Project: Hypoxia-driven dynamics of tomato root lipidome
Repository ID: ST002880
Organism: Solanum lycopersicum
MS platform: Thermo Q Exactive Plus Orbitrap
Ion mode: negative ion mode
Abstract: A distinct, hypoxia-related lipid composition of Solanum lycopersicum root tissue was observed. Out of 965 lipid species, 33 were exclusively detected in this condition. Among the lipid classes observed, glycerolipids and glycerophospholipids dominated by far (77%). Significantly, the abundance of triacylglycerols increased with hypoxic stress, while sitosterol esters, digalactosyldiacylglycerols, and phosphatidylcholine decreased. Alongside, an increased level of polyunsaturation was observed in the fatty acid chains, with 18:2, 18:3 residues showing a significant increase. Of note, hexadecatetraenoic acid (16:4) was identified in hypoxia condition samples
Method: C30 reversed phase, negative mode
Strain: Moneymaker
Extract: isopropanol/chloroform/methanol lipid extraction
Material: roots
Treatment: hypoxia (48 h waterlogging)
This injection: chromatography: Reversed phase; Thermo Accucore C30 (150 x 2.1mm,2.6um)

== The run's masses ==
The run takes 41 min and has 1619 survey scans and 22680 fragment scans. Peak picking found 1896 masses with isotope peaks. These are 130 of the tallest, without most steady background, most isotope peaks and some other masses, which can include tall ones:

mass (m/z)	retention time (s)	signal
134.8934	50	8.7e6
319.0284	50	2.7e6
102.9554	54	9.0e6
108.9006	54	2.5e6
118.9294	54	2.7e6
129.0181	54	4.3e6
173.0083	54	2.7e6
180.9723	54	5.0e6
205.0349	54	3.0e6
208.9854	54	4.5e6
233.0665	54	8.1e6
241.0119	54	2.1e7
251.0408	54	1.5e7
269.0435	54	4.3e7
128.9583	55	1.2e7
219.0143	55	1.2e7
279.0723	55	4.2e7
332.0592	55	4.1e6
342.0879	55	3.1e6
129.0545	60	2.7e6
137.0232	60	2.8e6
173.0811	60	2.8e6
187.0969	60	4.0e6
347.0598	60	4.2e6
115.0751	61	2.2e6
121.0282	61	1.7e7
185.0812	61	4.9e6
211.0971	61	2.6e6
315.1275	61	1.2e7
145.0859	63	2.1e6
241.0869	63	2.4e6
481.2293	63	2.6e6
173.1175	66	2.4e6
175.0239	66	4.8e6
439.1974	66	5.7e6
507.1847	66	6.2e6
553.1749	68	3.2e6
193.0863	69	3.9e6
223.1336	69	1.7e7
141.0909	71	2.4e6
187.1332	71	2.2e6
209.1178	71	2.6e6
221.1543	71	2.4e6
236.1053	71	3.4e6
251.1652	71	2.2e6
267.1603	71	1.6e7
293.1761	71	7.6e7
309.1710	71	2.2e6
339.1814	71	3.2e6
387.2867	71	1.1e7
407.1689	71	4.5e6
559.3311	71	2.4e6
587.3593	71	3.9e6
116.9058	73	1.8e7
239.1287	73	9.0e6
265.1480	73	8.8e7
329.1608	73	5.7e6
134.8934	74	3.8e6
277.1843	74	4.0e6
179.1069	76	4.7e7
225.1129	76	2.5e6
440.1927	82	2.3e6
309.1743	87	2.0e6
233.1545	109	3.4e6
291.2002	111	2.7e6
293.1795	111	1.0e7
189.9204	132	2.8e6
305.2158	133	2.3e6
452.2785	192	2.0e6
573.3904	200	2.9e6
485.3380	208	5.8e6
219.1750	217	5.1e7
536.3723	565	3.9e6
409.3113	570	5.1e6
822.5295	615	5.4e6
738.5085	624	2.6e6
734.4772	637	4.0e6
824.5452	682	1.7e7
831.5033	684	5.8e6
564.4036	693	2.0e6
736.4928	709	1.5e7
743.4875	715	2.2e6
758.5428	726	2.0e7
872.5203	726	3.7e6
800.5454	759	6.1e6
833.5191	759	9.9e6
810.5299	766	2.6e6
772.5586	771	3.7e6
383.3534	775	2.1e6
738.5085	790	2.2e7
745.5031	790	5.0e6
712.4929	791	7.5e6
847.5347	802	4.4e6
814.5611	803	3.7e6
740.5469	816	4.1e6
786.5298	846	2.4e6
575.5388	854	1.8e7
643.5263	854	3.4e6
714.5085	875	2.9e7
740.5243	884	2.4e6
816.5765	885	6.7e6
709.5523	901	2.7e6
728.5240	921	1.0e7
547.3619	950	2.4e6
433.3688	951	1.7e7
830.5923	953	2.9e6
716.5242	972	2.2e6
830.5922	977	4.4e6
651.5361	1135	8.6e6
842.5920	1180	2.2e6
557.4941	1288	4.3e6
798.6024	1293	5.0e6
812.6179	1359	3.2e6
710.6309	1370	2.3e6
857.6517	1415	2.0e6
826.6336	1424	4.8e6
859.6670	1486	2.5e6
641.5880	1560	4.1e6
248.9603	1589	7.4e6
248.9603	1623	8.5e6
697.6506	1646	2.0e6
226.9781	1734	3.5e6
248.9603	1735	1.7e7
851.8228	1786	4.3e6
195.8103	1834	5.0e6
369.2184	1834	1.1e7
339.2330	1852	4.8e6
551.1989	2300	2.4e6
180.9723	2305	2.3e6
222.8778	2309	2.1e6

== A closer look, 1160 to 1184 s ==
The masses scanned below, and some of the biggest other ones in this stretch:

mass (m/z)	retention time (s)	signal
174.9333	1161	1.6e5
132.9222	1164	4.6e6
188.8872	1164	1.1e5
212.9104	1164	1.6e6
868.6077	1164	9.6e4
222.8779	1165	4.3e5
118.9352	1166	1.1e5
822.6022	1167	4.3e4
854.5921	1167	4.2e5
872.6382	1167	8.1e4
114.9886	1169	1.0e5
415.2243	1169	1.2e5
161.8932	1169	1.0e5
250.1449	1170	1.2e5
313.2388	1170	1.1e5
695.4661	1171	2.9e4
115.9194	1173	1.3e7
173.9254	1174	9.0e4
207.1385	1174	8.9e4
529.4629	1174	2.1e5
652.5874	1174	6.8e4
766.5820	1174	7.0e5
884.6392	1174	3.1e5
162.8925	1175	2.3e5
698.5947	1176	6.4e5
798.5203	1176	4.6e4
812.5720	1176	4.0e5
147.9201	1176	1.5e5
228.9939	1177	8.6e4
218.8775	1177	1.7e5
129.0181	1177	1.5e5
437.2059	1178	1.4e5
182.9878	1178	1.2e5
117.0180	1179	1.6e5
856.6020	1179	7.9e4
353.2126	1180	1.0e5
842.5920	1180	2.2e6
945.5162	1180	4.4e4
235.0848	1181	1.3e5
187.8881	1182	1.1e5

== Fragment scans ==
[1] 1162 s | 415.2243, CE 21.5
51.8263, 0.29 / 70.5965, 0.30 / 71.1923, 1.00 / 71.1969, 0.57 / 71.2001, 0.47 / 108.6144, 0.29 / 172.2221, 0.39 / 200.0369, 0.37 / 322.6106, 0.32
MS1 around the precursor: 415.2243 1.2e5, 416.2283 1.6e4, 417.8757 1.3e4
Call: Ion formula probably C23H31N2O5-. Another ion of the same compound would help confirm this. Some main peaks are unassigned, so the spectrum may be mixed.

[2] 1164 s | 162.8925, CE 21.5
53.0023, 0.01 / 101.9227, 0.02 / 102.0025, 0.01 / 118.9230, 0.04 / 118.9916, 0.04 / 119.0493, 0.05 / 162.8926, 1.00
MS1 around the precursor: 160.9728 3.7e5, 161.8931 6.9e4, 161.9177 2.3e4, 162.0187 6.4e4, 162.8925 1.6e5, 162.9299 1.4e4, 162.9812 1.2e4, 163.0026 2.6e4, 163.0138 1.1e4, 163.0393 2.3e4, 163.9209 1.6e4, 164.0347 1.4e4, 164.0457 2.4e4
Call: Reads as inorganic or metal-containing ion. A better scan would help confirm this.

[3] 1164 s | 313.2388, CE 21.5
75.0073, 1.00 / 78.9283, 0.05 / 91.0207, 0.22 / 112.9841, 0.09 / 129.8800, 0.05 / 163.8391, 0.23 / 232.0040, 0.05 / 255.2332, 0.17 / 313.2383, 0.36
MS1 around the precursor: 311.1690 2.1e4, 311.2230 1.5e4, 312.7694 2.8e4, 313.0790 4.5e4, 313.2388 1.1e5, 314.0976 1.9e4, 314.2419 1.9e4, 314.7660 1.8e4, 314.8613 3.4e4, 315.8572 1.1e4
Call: C18H33O4-; most likely C18H34O4 as [M-H]-. No structure assigned.

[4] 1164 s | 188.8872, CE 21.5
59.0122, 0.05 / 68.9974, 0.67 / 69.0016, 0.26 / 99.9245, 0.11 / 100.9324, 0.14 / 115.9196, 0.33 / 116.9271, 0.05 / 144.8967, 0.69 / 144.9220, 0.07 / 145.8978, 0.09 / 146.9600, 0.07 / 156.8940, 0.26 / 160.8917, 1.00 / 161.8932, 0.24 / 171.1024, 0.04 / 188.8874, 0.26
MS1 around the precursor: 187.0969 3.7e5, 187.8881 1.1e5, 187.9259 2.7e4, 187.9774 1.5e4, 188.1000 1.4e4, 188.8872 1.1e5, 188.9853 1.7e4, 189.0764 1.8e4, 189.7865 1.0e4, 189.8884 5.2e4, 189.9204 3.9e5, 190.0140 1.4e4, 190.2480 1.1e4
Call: Reads as inorganic or metal-containing ion.

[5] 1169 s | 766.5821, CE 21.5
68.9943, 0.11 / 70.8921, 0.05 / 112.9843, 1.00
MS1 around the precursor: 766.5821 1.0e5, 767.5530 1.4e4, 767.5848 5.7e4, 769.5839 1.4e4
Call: Ion formula probably C42H81NNaO9-. Another ion of the same compound would help confirm this.

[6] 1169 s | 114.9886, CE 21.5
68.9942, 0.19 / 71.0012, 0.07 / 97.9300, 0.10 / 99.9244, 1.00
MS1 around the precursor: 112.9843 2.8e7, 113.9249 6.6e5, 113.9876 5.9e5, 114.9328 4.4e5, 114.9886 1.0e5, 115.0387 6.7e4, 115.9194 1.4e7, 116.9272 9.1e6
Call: Reads as inorganic or metal-containing ion. A better scan would help confirm this. The spectrum may be mixed.

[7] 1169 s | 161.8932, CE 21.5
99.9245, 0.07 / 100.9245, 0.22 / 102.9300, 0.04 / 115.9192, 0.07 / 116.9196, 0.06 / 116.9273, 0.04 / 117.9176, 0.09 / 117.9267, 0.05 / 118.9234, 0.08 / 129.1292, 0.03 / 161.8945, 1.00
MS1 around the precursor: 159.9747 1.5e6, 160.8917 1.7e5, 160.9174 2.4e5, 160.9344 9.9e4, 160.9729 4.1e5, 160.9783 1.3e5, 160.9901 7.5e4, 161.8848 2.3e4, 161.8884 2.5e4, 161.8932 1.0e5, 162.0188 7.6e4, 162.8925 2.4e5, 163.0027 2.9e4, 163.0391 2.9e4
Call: Reads as inorganic or metal-containing ion. The spectrum may be mixed.

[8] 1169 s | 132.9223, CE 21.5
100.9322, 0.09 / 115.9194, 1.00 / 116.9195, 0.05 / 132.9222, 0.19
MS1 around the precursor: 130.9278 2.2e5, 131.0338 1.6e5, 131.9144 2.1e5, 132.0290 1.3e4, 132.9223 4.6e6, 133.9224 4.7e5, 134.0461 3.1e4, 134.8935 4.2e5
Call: Reads as inorganic or metal-containing ion. A better scan would help confirm this.

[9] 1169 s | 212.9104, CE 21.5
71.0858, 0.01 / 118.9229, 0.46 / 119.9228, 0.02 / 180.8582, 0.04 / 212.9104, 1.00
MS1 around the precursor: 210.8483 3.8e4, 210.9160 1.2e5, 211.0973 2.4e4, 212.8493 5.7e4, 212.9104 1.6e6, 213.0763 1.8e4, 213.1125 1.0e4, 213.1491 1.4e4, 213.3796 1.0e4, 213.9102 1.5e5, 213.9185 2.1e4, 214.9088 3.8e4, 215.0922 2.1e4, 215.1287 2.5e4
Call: Reads as inorganic or metal-containing ion.

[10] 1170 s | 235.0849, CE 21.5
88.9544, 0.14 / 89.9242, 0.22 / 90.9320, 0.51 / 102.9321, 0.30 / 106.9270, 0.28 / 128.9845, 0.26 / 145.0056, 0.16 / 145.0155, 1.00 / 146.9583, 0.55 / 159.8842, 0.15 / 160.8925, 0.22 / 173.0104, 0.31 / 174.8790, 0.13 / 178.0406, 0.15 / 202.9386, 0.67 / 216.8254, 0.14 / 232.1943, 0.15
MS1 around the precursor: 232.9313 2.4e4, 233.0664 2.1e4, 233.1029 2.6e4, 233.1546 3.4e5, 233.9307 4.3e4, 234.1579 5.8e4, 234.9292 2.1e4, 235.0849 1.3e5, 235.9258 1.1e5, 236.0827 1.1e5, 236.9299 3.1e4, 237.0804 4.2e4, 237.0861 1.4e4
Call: Reads as inorganic or metal-containing ion. A better scan would help confirm this.

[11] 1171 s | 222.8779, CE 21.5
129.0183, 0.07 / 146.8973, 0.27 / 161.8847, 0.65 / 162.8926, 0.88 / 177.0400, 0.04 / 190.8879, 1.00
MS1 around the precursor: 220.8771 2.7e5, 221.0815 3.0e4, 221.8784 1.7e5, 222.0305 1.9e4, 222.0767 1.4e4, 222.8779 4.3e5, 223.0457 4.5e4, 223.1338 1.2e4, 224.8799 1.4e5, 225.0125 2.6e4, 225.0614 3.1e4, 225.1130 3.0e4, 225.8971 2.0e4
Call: Reads as inorganic or metal-containing ion.

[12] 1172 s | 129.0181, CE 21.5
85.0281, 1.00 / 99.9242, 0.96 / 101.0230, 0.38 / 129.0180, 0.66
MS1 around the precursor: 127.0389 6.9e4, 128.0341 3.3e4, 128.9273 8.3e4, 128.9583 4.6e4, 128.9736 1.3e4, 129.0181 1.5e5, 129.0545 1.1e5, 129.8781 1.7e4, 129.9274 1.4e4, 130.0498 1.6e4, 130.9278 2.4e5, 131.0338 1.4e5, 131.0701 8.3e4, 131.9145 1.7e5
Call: Reads as inorganic or metal-containing ion. A better scan would help confirm this. The spectrum may be mixed.

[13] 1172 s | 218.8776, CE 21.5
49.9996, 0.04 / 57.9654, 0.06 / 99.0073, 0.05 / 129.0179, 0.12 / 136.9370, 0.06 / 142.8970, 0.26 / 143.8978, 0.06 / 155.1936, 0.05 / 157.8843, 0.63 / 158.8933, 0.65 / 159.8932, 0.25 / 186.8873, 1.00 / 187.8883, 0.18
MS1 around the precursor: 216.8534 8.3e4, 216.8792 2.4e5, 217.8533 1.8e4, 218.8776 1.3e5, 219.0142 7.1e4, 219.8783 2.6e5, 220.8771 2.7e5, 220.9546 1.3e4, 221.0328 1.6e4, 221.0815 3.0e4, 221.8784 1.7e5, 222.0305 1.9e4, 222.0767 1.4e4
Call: Reads as inorganic or metal-containing ion.

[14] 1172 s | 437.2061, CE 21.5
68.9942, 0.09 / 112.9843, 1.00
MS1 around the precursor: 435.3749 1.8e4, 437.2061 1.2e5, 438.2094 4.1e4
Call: Ion formula probably C23H30N2NaO5-. Another ion of the same compound would help confirm this.

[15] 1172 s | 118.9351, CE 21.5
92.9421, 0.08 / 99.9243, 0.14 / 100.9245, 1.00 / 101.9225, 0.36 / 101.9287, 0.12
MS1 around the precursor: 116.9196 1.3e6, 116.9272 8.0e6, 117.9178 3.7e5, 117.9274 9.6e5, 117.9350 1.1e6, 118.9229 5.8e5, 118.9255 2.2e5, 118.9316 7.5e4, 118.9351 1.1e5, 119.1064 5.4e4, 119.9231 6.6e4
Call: Reads as inorganic or metal-containing ion. A better scan would help confirm this. The spectrum may be mixed.

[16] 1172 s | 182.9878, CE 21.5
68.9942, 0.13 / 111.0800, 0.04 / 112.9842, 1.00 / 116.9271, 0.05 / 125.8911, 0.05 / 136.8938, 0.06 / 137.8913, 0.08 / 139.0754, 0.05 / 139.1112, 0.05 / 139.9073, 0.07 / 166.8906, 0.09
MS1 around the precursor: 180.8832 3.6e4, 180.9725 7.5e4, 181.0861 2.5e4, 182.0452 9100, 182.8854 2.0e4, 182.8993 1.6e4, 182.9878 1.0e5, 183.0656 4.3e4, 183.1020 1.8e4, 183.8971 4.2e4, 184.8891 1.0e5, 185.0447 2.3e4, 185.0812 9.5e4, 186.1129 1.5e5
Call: Reads as inorganic or metal-containing ion.

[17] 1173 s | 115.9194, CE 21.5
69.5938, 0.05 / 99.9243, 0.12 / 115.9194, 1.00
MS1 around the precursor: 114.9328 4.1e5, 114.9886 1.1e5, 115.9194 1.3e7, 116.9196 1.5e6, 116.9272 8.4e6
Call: Reads as inorganic or metal-containing ion. A better scan would help confirm this.

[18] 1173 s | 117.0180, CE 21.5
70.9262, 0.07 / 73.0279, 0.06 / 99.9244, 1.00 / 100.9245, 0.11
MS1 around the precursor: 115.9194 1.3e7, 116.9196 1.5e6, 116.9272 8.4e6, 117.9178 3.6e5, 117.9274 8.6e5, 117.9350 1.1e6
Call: Reads as inorganic or metal-containing ion. A better scan would help confirm this. The spectrum may be mixed.

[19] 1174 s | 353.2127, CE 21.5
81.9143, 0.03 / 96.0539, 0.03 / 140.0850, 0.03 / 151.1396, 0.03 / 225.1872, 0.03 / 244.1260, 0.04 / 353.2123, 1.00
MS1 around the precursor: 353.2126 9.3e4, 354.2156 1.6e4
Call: Ion formula probably C23H29O3-. A better scan would help confirm this.

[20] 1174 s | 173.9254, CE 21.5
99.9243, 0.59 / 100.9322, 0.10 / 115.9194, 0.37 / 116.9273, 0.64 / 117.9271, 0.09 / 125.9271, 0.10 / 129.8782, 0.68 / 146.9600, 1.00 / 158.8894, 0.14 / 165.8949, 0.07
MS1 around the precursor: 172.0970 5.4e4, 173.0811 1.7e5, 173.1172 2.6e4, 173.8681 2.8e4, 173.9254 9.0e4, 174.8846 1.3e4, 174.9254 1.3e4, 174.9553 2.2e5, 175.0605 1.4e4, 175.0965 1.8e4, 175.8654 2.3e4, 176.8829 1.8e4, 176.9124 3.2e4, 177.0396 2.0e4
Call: Reads as inorganic or metal-containing ion.

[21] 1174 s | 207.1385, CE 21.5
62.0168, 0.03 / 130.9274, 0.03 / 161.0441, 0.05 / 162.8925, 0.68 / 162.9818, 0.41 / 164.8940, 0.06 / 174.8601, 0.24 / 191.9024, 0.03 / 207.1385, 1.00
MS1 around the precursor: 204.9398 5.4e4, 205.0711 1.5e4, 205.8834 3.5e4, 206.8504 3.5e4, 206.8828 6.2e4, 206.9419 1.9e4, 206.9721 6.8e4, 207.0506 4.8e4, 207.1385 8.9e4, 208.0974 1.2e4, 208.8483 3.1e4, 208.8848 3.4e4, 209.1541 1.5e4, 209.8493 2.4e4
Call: Ion formula probably C13H19O2-. Possibly formed in the source. The spectrum may be mixed.

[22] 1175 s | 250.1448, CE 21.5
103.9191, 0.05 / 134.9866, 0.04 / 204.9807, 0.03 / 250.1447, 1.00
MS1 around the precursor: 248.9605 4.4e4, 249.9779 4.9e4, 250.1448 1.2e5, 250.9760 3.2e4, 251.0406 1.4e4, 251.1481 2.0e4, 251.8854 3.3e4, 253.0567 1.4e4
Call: Reads as inorganic or metal-containing ion. A better scan would help confirm this.

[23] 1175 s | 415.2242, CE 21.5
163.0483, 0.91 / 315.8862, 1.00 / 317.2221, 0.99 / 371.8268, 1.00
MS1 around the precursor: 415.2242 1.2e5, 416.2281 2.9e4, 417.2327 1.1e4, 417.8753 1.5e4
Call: Ion formula probably C23H31N2O5-. Some main peaks are unassigned, so the spectrum may be mixed.

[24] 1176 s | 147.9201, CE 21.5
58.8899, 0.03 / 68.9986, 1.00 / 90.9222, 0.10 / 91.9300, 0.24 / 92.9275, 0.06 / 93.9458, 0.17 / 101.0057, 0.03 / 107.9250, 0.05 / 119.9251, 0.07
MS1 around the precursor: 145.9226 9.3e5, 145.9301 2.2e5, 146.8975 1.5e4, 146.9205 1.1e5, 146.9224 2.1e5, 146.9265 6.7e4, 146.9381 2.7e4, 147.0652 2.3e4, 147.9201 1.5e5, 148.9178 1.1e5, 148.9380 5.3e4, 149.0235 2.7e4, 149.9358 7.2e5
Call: Reads as inorganic or metal-containing ion.

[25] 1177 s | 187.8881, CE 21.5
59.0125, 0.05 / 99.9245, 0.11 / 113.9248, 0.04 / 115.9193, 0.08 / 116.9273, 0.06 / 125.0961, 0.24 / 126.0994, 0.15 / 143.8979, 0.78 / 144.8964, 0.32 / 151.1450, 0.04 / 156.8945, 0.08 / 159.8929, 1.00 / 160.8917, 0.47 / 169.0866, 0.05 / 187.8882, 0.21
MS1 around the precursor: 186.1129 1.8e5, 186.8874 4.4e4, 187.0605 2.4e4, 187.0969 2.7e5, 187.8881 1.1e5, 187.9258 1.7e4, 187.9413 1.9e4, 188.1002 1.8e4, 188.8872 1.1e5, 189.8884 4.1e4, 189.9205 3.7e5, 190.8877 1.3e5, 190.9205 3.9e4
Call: Reads as inorganic or metal-containing ion.

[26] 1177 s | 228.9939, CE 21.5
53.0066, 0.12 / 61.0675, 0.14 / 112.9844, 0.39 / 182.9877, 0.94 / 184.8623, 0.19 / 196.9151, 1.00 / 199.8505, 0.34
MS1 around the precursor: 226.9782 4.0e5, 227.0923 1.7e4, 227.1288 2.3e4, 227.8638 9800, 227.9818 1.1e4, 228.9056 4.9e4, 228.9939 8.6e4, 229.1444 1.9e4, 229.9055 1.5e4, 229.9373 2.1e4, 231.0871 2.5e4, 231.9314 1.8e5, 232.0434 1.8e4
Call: Reads as inorganic or metal-containing ion.

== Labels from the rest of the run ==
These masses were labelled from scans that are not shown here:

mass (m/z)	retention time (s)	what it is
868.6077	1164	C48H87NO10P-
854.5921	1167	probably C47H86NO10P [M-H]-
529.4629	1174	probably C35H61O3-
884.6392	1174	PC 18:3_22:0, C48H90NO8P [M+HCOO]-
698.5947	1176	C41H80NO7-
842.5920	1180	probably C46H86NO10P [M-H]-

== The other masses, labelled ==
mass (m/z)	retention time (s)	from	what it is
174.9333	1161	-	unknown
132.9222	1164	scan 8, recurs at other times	probably an inorganic or metal-containing ion (perhaps background, or a peak's tail)
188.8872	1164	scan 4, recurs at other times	probably an inorganic or metal-containing ion (perhaps background, or a peak's tail)
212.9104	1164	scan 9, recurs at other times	probably an inorganic or metal-containing ion (perhaps background, or a peak's tail)
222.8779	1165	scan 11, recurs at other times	probably an inorganic or metal-containing ion (perhaps background, or a peak's tail)
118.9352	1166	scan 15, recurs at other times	probably an inorganic or metal-containing ion (perhaps background, or a peak's tail)
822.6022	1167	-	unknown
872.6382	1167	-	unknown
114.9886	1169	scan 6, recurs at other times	probably an inorganic or metal-containing ion (perhaps background, or a peak's tail)
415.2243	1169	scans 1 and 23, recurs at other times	tentatively C23H31N2O5- (the spectrum may be mixed) (perhaps background, or a peak's tail)
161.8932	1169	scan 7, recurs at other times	probably an inorganic or metal-containing ion (perhaps background, or a peak's tail)
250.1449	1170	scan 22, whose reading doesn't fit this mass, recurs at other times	unknown (perhaps background, or a peak's tail)
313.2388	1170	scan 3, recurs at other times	probably C18H34O4 [M-H]- (perhaps background, or a peak's tail)
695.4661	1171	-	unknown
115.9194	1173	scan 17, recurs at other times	probably an inorganic or metal-containing ion (perhaps background, or a peak's tail)
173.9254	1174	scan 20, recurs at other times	probably an inorganic or metal-containing ion (perhaps background, or a peak's tail)
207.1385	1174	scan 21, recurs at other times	tentatively C13H19O2- (the spectrum may be mixed) (perhaps background, or a peak's tail)
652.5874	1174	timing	probably [M-H]- of the molecule that gives 698.5947 (C40H79NO5)
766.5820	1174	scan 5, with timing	probably [M+HCOO+HCOONa]- of the molecule that gives 698.5947 (C40H79NO5)
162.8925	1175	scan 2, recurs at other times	probably an inorganic or metal-containing ion (perhaps background, or a peak's tail)
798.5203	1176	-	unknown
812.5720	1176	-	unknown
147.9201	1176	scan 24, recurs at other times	probably an inorganic or metal-containing ion (perhaps background, or a peak's tail)
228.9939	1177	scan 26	probably an inorganic or metal-containing ion
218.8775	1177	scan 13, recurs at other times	probably an inorganic or metal-containing ion (perhaps background, or a peak's tail)
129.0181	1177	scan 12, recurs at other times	probably an inorganic or metal-containing ion (perhaps background, or a peak's tail)
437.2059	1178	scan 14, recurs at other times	tentatively C23H30N2NaO5- (perhaps background, or a peak's tail)
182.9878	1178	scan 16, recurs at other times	probably an inorganic or metal-containing ion (perhaps background, or a peak's tail)
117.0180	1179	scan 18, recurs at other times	probably an inorganic or metal-containing ion (perhaps background, or a peak's tail)
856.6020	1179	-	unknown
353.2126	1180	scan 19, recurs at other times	tentatively C23H29O3- (perhaps background, or a peak's tail)
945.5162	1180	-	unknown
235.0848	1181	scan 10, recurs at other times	probably an inorganic or metal-containing ion (perhaps background, or a peak's tail)
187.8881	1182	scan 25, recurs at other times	probably an inorganic or metal-containing ion (perhaps background, or a peak's tail)

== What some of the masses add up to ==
- At 1176 s, 3 masses probably come from one molecule, C40H79NO5: 698.5947 [M+HCOO]-, 652.5874 [M-H]- and 766.5820 [M+HCOO+HCOONa]-.